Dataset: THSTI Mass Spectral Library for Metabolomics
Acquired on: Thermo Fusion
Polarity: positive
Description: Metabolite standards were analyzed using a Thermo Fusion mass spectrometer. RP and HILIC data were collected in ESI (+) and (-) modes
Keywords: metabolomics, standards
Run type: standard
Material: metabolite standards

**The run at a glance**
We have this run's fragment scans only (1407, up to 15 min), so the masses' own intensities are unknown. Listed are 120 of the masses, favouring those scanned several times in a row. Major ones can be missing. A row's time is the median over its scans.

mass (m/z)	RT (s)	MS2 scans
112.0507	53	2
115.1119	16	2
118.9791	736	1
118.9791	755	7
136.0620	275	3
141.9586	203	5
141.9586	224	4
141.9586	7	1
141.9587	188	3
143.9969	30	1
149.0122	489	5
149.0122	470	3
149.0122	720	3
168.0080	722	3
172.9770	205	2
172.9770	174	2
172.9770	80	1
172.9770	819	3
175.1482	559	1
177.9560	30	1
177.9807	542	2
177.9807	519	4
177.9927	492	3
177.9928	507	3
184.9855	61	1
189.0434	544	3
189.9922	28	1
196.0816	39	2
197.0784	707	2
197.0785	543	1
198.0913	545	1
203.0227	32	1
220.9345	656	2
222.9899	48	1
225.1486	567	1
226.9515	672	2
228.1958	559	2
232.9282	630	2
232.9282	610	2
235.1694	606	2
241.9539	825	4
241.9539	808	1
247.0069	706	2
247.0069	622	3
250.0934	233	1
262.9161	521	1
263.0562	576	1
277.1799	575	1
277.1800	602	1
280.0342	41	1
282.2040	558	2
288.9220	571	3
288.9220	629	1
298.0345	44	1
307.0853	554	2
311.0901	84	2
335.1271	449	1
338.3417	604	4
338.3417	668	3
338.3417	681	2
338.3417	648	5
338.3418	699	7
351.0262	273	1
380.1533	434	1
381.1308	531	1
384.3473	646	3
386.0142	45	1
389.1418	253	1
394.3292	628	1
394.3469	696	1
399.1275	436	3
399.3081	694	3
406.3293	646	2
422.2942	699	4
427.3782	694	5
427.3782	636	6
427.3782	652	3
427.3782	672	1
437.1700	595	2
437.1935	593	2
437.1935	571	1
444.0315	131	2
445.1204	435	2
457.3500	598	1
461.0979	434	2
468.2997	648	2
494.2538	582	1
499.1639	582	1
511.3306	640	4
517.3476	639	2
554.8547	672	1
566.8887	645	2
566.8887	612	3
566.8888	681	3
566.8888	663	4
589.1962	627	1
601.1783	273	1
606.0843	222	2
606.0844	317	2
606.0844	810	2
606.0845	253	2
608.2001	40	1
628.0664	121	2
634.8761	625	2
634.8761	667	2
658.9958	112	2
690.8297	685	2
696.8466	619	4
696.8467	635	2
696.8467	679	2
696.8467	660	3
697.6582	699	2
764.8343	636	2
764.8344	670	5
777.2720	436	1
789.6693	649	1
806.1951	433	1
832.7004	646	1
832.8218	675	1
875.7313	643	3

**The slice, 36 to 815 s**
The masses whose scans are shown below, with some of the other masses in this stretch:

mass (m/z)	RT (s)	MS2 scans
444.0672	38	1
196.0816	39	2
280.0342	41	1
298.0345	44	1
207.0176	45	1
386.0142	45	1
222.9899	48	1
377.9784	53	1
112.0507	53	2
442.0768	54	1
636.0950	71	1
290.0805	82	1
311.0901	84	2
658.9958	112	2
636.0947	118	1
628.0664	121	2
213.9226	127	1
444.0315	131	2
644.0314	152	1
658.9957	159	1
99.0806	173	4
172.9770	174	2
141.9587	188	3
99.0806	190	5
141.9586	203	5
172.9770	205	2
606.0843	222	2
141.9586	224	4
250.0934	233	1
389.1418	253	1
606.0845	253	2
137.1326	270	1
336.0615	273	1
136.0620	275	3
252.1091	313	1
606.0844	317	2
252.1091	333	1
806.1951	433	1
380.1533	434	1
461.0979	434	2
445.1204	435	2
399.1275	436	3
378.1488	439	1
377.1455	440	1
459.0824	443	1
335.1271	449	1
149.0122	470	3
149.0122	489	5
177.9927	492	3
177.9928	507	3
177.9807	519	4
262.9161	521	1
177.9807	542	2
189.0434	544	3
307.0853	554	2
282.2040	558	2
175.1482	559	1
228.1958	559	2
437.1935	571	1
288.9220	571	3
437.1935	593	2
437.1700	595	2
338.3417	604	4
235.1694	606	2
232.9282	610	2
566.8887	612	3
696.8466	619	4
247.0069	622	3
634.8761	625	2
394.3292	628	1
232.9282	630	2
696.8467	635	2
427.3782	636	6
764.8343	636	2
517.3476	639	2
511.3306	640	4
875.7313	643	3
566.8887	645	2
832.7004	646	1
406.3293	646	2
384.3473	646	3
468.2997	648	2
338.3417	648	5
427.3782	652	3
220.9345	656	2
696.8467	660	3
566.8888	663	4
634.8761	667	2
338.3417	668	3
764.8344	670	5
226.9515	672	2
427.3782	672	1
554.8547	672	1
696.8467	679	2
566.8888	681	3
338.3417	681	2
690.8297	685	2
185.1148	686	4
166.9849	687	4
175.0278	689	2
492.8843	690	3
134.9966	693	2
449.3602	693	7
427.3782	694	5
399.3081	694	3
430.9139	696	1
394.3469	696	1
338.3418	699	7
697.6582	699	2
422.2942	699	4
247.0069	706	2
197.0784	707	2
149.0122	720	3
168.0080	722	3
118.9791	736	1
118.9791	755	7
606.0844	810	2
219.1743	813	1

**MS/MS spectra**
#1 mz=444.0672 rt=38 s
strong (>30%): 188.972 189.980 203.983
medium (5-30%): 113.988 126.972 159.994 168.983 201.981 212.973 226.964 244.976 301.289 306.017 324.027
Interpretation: Reads as inorganic or metal-containing ion. (p = 0.65)

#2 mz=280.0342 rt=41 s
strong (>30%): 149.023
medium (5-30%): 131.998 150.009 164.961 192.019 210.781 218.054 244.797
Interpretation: Ranked ion formulas (unconfirmed): C7H16KNO6P+, score 0.10.

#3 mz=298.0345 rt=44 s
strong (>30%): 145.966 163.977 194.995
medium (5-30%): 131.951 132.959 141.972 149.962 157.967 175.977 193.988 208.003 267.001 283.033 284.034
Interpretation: Reads as inorganic or metal-containing ion. (p = 0.65)

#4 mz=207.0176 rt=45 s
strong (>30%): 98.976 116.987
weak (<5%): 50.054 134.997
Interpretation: Reads as inorganic or metal-containing ion. (p = 0.65)

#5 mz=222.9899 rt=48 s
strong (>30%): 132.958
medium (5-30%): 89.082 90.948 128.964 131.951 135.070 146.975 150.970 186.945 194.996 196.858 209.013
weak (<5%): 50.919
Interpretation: Reads as inorganic or metal-containing ion. (p = 0.80)

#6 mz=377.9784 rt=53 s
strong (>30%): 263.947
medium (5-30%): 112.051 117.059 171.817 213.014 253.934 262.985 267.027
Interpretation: Reads as inorganic or metal-containing ion. (p = 0.65)

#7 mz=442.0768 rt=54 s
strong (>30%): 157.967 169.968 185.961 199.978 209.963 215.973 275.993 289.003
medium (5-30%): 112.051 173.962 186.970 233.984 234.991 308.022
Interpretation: Reads as inorganic or metal-containing ion. (p = 0.65)

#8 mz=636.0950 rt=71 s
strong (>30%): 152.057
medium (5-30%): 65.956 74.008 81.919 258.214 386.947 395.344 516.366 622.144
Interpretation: [M+H]+ of C17H27N5O17P2; a weak lead is Nc1nc2c(ncn2C2OC(COP(=O)(O)OP(=O)(O)OC3OC(C(O)CO)C(O)C(O)C3O)C(O)C2O)c(=O)[nH]1 or something close to it. (p = 0.65).
Peak assignments:
- 386.947 C4H9N2O15P2+
- 152.057 C5H6N5O+

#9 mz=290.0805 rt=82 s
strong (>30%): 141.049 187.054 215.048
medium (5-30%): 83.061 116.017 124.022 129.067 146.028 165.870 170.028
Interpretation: Likely formula C10H15N3O5S ([M+H]+, ion C10H16N3O5S+). (p = 0.88). Likely class: Carboxylic acids and derivatives.
Peak assignments:
- 215.048 C8H11N2O3S+
- 187.054 C7H11N2O2S+
- 146.028 C5H8NO2S+
- 129.067 C5H9N2O2+
- 124.022 C6H6NS+
- 116.017 C4H6NOS+
- 83.061 C4H7N2+
Ranked candidates for C10H15N3O5S [M+H]+:
- NC(CCC1=NC(C(=O)NCC(=O)O)CS1)C(=O)O 0.16
- O=C(O)CNC(=O)C1CSC2(CCC(C(=O)O)N2)N1 0.09
- O=C(O)CNC(=O)C(CS)NC1=NC(C(=O)O)CC1 0.03
- none of these 0.72

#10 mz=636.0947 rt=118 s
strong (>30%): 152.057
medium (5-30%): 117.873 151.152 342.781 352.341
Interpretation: [M+H]+ of C17H27N5O17P2; a weak lead is Nc1nc2c(ncn2C2OC(COP(=O)(O)OP(=O)(O)OC3OC(C(O)CO)C(O)C(O)C3O)C(O)C2O)c(=O)[nH]1 or something close to it. (p = 0.56).
Peak assignments:
- 152.057 C5H6N5O+

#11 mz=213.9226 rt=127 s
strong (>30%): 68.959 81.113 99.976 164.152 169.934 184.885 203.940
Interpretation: Reads as inorganic or metal-containing ion. (p = 0.65)

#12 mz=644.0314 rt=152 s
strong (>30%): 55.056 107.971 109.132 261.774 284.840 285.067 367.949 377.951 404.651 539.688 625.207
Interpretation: Reads as inorganic or metal-containing ion. (p = 0.65)

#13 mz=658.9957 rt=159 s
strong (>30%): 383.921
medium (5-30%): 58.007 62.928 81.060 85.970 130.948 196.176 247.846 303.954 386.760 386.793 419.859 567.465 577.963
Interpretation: Reads as inorganic or metal-containing ion. (p = 0.65)

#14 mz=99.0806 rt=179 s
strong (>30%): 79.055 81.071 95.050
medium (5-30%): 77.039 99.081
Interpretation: Likely formula C6H10O ([M+H]+, ion C6H11O+).

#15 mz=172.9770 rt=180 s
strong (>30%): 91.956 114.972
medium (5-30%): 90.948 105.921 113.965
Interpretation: Reads as inorganic or metal-containing ion. (p = 0.80)

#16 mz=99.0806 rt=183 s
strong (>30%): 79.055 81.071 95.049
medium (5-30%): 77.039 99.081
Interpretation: Likely formula C6H10O ([M+H]+, ion C6H11O+).

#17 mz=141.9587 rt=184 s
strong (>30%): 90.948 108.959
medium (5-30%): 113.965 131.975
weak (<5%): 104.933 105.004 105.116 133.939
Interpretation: Reads as inorganic or metal-containing ion. (p = 0.80)

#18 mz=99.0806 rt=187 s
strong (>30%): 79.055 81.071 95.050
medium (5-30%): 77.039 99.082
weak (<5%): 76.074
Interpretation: Likely formula C6H10O ([M+H]+, ion C6H11O+).

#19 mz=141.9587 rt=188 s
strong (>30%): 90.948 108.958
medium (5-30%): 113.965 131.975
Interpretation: Reads as inorganic or metal-containing ion. (p = 0.80)

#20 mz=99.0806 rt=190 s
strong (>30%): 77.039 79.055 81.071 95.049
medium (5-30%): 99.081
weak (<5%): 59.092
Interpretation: Likely formula C6H10O ([M+H]+, ion C6H11O+).

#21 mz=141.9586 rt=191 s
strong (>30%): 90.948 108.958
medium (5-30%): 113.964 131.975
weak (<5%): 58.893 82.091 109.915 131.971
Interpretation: Reads as inorganic or metal-containing ion. (p = 0.80)

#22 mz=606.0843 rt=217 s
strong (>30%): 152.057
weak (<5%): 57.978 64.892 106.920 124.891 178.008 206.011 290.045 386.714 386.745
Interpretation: [M+H]+ of C16H25N5O16P2; a weak lead is Guanosine diphosphate mannose, Nc1nc2c(ncn2C2OC(COP(=O)(O)OP(=O)(O)OC3OC(CO)C(O)C(O)C3O)C(O)C2O)c(=O)[nH]1 or something close to it. (p = 0.61).
Peak assignments:
- 152.057 C5H6N5O+

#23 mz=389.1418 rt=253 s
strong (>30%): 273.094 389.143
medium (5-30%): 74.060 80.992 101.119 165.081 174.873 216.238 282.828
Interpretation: Tentative composition C15H26NaO10+. (p = 0.51).
Peak assignments:
- 389.143 C15H26NaO10+ precursor
- 273.094 C10H18NaO7+

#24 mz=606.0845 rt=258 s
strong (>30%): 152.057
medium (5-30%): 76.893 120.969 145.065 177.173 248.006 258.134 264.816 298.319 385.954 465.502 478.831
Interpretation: Likely Guanosine diphosphate mannose, Nc1nc2c(ncn2C2OC(COP(=O)(O)OP(=O)(O)OC3OC(CO)C(O)C(O)C3O)C(O)C2O)c(=O)[nH]1 or a close isomer (C16H25N5O16P2, [M+H]+). (p = 0.73).
Peak assignments:
- 385.954 C6H6N5O11P2+
- 152.057 C5H6N5O+
- 120.969 C2H2O4P+
Ranked candidates for C16H25N5O16P2 [M+H]+:
- Guanosine diphosphate mannose, Nc1nc2c(ncn2C2OC(COP(=O)(O)OP(=O)(O)OC3OC(CO)C(O)C(O)C3O)C(O)C2O)c(=O)[nH]1 0.39
- Nc1nc2c(ncn2C2OC(COP(=O)(OC(CO)C(O)C(O)C(O)C=O)OP(=O)(O)O)C(O)C2O)c(=O)[nH]1 0.05
- NC1=NC(=O)C2N=CN(C3OC(COP(=O)(O)OP(=O)(O)OC4OC(CO)C(O)C(O)C4O)C(O)C3O)C2=N1 0.04
- Nc1nc2c(ncn2C2OC(C(OP(=O)(O)OP(=O)(O)O)C3OC(CO)C(O)C(O)C3O)C(O)C2O)c(=O)[nH]1 0.03
- none of these 0.49

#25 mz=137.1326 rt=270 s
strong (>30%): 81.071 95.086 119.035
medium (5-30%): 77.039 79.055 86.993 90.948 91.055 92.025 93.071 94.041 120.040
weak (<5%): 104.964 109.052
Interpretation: Composition C10H17+; not identified further. (p = 0.97).
Peak assignments:
- 95.086 C7H11+
- 93.071 C7H9+
- 81.071 C6H9+
- 79.055 C6H7+

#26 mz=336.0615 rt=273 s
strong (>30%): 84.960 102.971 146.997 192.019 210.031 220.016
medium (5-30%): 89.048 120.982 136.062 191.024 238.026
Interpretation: Ranked ion formulas (unconfirmed): C10H20KNO7P+, score 0.22.

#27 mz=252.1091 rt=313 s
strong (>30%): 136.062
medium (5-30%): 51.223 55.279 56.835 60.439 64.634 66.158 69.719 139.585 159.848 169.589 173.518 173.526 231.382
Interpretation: Likely formula C10H13N5O3 ([M+H]+, ion C10H14N5O3+). (p = 0.78).
Peak assignments:
- 136.062 C5H6N5+
Ranked candidates for C10H13N5O3 [M+H]+:
- cordycepin, Nc1ncnc2c1ncn2C1OC(CO)CC1O 0.30
- 5'-deoxyadenosine, CC1OC(n2cnc3c(N)ncnc32)C(O)C1O 0.06
- Deoxyadenosine, Nc1ncnc2c1ncn2C1CC(O)C(CO)O1 0.03
- none of these 0.61

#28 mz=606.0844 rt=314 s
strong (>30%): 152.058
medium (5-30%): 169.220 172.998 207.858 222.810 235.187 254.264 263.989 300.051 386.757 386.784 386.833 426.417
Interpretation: Likely Guanosine diphosphate mannose, Nc1nc2c(ncn2C2OC(COP(=O)(O)OP(=O)(O)OC3OC(CO)C(O)C(O)C3O)C(O)C2O)c(=O)[nH]1 or a close isomer (C16H25N5O16P2, [M+H]+).

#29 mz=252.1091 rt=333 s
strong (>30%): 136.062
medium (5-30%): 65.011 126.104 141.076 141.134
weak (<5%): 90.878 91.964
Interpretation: Likely formula C10H13N5O3 ([M+H]+, ion C10H14N5O3+). (p = 0.88).
Peak assignments:
- 136.062 C5H6N5+
Ranked candidates for C10H13N5O3 [M+H]+:
- cordycepin, Nc1ncnc2c1ncn2C1OC(CO)CC1O 0.35
- 5'-deoxyadenosine, CC1OC(n2cnc3c(N)ncnc32)C(O)C1O 0.06
- Deoxyadenosine, Nc1ncnc2c1ncn2C1CC(O)C(CO)O1 0.03
- none of these 0.56

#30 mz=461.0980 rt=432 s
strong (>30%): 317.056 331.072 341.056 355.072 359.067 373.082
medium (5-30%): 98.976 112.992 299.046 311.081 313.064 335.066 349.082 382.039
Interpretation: Likely iron adduct ion: FeC17H27NO10+. (p = 0.71)

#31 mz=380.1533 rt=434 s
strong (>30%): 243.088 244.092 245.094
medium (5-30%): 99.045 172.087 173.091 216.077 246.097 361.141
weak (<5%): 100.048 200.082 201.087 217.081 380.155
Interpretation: Small ions: 172.087 C10H10N3+, 99.045 C5H7O2+.

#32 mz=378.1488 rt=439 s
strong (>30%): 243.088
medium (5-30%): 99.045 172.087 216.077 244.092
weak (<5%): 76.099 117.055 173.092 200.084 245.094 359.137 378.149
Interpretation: [M+H]+ of C17H20N4O6, probably Riboflavin, Cc1cc2nc3c(=O)[nH]c(=O)nc-3n(CC(O)C(O)C(O)CO)c2cc1C. What was isolated is the M+1 isotope of that ion. (p = 0.82)

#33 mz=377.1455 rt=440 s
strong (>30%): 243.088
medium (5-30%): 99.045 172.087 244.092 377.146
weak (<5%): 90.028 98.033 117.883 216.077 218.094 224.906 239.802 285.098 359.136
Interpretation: [M+H]+ of C17H20N4O6, probably Riboflavin, Cc1cc2nc3c(=O)[nH]c(=O)nc-3n(CC(O)C(O)C(O)CO)c2cc1C. (p = 0.88).
Peak assignments:
- 377.146 C17H21N4O6+ precursor
- 243.088 C12H11N4O2+
- 172.087 C10H10N3+
- 99.045 C5H7O2+
Ranked candidates for C17H20N4O6 [M+H]+:
- Riboflavin, Cc1cc2nc3c(=O)[nH]c(=O)nc-3n(CC(O)C(O)C(O)CO)c2cc1C 0.88
- none of these 0.12

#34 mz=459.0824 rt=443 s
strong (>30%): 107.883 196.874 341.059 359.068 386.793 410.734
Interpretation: Reads as inorganic or metal-containing ion. (p = 0.65)

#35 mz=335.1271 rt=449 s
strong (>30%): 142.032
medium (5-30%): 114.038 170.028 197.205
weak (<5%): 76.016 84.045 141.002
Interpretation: Ranked ion formulas (unconfirmed): C13H23N2O6S+, score 0.16.

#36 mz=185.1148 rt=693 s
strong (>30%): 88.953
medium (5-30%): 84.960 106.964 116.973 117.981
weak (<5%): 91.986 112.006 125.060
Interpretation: Reads as inorganic or metal-containing ion. (p = 0.80)

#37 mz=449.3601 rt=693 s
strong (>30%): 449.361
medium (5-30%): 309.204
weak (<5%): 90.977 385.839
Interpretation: Tentative composition C26H50NaO4+. (p = 0.80). Likely class: Fatty Acyls.
Peak assignments:
- 449.361 C26H50NaO4+ precursor
- 309.204 C16H30NaO4+
Ranked candidates for C26H50O4 [M+Na]+:
- bis(8-methylnonyl) hexanedioate, CC(C)CCCCCCCOC(=O)CCCCC(=O)OCCCCCCCC(C)C 0.28
- 10-O-decan-2-yl 1-O-hexyl decanedioate, CCCCCCCCC(C)OC(=O)CCCCCCCCC(=O)OCCCCCC 0.04
- Dioctyl sebacate, CCCCCCCCOC(=O)CCCCCCCCC(=O)OCCCCCCCC 0.03
- didecyl hexanedioate, CCCCCCCCCCOC(=O)CCCCC(=O)OCCCCCCCCCC 0.03
- 3-O-decan-2-yl 1-O-tridecyl propanedioate, CCCCCCCCCCCCCOC(=O)CC(=O)OC(C)CCCCCCCC 0.03
- none of these 0.59

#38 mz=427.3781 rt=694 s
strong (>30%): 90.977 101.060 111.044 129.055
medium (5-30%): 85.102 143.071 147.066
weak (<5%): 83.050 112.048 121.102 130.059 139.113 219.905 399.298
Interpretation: Likely formula C26H50O4 ([M+H]+, ion C26H51O4+). (p = 0.97).
Peak assignments:
- 147.066 C6H11O4+
- 143.071 C7H11O3+
- 139.113 C9H15O+
- 129.055 C6H9O3+
- 111.044 C6H7O2+
- 101.060 C5H9O2+
- 85.102 C6H13+
- 83.050 C5H7O+
Ranked candidates for C26H50O4 [M+H]+:
- bis(8-methylnonyl) hexanedioate, CC(C)CCCCCCCOC(=O)CCCCC(=O)OCCCCCCCC(C)C 0.21
- didecyl hexanedioate, CCCCCCCCCCOC(=O)CCCCC(=O)OCCCCCCCCCC 0.08
- bis(5-methyl-2-propan-2-ylhexyl) hexanedioate, CC(C)CCC(COC(=O)CCCCC(=O)OCC(CCC(C)C)C(C)C)C(C)C 0.03
- none of these 0.68

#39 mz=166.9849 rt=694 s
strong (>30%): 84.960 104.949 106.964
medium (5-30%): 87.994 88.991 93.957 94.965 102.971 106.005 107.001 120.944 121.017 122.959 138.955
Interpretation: Reads as inorganic or metal-containing ion. (p = 0.80)

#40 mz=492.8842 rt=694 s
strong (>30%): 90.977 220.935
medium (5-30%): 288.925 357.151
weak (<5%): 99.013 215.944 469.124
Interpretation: Reads as inorganic or metal-containing ion. (p = 0.80)

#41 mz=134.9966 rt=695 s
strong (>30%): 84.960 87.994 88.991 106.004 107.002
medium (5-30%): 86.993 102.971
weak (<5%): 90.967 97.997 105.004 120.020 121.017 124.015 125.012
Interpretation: Likely calcium adduct ion: CaC2H7O4+. (p = 0.92)

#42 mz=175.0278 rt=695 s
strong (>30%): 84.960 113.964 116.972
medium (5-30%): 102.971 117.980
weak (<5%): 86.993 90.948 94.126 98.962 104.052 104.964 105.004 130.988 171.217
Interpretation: Reads as inorganic or metal-containing ion. (p = 0.80)

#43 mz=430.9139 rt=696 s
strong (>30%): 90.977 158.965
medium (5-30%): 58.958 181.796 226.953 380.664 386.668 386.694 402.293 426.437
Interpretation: Reads as salt cluster ion. (p = 0.84)

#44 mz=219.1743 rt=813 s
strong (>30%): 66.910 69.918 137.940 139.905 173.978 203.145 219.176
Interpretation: Tentative composition C15H23O+. A better scan would help confirm this. Some main peaks are unassigned, so the spectrum may be mixed.

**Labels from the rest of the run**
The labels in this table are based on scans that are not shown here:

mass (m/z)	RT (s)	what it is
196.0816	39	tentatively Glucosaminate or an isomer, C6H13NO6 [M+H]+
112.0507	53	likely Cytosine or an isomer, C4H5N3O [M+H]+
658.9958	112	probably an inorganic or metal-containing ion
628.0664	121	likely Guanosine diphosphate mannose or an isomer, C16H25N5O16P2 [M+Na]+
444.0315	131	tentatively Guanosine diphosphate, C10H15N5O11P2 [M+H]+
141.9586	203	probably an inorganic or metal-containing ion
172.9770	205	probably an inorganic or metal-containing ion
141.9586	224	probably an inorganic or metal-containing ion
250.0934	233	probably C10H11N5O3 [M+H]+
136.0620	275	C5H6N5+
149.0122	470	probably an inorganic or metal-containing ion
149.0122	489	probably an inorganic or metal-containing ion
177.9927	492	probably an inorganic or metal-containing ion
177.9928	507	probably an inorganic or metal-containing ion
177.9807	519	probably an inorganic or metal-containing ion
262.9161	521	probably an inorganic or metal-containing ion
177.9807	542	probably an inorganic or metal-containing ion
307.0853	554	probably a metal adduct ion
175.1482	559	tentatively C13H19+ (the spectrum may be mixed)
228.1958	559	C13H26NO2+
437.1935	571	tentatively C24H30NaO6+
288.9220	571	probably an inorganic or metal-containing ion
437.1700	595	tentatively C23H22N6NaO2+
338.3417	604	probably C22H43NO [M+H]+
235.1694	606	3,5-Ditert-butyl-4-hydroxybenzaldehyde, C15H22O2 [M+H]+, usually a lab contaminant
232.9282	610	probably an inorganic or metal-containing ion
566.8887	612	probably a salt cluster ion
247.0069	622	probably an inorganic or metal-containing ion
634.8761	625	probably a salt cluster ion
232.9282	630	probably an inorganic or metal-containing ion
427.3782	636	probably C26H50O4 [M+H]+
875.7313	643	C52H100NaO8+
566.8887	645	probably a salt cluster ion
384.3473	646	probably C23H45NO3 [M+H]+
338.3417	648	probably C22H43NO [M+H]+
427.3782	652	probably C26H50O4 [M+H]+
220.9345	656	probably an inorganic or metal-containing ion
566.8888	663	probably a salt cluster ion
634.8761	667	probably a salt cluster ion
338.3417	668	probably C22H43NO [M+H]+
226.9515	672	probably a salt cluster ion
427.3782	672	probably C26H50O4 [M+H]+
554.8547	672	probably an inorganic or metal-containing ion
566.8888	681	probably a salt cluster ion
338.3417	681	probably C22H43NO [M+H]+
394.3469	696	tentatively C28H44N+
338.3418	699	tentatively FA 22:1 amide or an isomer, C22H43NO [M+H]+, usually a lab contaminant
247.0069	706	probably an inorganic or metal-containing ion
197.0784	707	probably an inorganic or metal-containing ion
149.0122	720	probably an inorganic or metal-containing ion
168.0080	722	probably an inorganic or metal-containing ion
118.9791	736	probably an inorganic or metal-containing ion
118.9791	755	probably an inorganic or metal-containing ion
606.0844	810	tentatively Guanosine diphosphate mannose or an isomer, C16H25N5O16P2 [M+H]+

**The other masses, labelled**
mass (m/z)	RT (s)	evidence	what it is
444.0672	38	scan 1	probably an inorganic or metal-containing ion
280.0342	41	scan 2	unlabelled
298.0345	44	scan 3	probably an inorganic or metal-containing ion
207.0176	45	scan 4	probably an inorganic or metal-containing ion
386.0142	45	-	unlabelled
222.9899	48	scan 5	probably an inorganic or metal-containing ion
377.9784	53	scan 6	probably an inorganic or metal-containing ion
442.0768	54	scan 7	probably an inorganic or metal-containing ion
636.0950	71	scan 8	tentatively Nc1nc2c(ncn2C2OC(COP(=O)(O)OP(=O)(O)OC3OC(C(O)CO)C(O)C(O)C3O)C(O)C2O)c(=O)[nH]1 or an isomer, C17H27N5O17P2 [M+H]+
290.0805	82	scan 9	probably C10H15N3O5S [M+H]+
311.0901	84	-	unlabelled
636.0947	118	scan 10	tentatively Nc1nc2c(ncn2C2OC(COP(=O)(O)OP(=O)(O)OC3OC(C(O)CO)C(O)C(O)C3O)C(O)C2O)c(=O)[nH]1 or an isomer, C17H27N5O17P2 [M+H]+
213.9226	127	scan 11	probably an inorganic or metal-containing ion
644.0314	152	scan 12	probably an inorganic or metal-containing ion
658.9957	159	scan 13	probably an inorganic or metal-containing ion
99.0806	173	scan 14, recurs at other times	probably C6H10O [M+H]+ (perhaps background, or a peak's tail)
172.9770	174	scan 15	probably an inorganic or metal-containing ion
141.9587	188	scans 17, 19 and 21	probably an inorganic or metal-containing ion
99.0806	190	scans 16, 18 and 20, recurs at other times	probably C6H10O [M+H]+ (perhaps background, or a peak's tail)
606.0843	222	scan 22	tentatively Guanosine diphosphate mannose or an isomer, C16H25N5O16P2 [M+H]+
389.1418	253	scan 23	tentatively C15H26NaO10+
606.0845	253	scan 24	likely Guanosine diphosphate mannose or an isomer, C16H25N5O16P2 [M+H]+
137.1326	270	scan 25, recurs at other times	C10H17+ (perhaps background, or a peak's tail)
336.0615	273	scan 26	unlabelled
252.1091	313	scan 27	probably C10H13N5O3 [M+H]+
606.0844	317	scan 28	likely Guanosine diphosphate mannose or an isomer, C16H25N5O16P2 [M+H]+
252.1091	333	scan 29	probably C10H13N5O3 [M+H]+
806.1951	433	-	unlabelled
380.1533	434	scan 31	unlabelled
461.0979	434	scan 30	probably an iron adduct ion
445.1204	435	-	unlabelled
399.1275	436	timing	probably [M+Na]+ of the molecule that gives 377.1455 (likely Riboflavin)
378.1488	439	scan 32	perhaps an isotope peak of C17H21N4O6+
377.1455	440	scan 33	likely Riboflavin, C17H20N4O6 [M+H]+
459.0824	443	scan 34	probably an inorganic or metal-containing ion
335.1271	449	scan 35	unlabelled
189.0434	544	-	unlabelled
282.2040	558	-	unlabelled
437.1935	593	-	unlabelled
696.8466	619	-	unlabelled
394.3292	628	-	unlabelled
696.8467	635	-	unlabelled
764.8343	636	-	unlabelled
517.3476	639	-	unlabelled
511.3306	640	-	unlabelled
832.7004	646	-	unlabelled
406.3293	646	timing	probably [M+Na]+ of the molecule that gives 384.3473 (C23H45NO3)
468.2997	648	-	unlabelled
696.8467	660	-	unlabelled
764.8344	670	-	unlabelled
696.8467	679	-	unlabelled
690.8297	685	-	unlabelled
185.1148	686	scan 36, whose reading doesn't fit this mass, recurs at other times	unlabelled (perhaps background, or a peak's tail)
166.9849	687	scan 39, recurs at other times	probably an inorganic or metal-containing ion (perhaps background, or a peak's tail)
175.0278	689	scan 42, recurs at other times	probably an inorganic or metal-containing ion (perhaps background, or a peak's tail)
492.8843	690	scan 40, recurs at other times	probably an inorganic or metal-containing ion (perhaps background, or a peak's tail)
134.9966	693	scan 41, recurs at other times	probably a calcium adduct ion (perhaps background, or a peak's tail)
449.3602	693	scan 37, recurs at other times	tentatively C26H50NaO4+ (perhaps background, or a peak's tail)
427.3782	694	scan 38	probably C26H50O4 [M+H]+
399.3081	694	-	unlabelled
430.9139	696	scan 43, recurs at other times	probably a salt cluster ion (perhaps background, or a peak's tail)
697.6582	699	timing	probably [2M+Na]+ of the molecule that gives 338.3418 (tentatively FA 22:1 amide or an isomer), usually a lab contaminant
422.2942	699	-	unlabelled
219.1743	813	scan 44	tentatively C15H23O+ (the spectrum may be mixed)

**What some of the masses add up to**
- At 440 s, 2 masses probably come from one molecule, likely Riboflavin (C17H20N4O6): 377.1455 [M+H]+ and 399.1275 [M+Na]+.
- At 646 s, 2 masses probably come from one molecule, C23H45NO3: 384.3473 [M+H]+ and 406.3293 [M+Na]+.
- At 699 s, 2 masses probably come from one molecule, tentatively FA 22:1 amide or an isomer (C22H43NO), usually a lab contaminant: 338.3418 [M+H]+ and 697.6582 [2M+Na]+.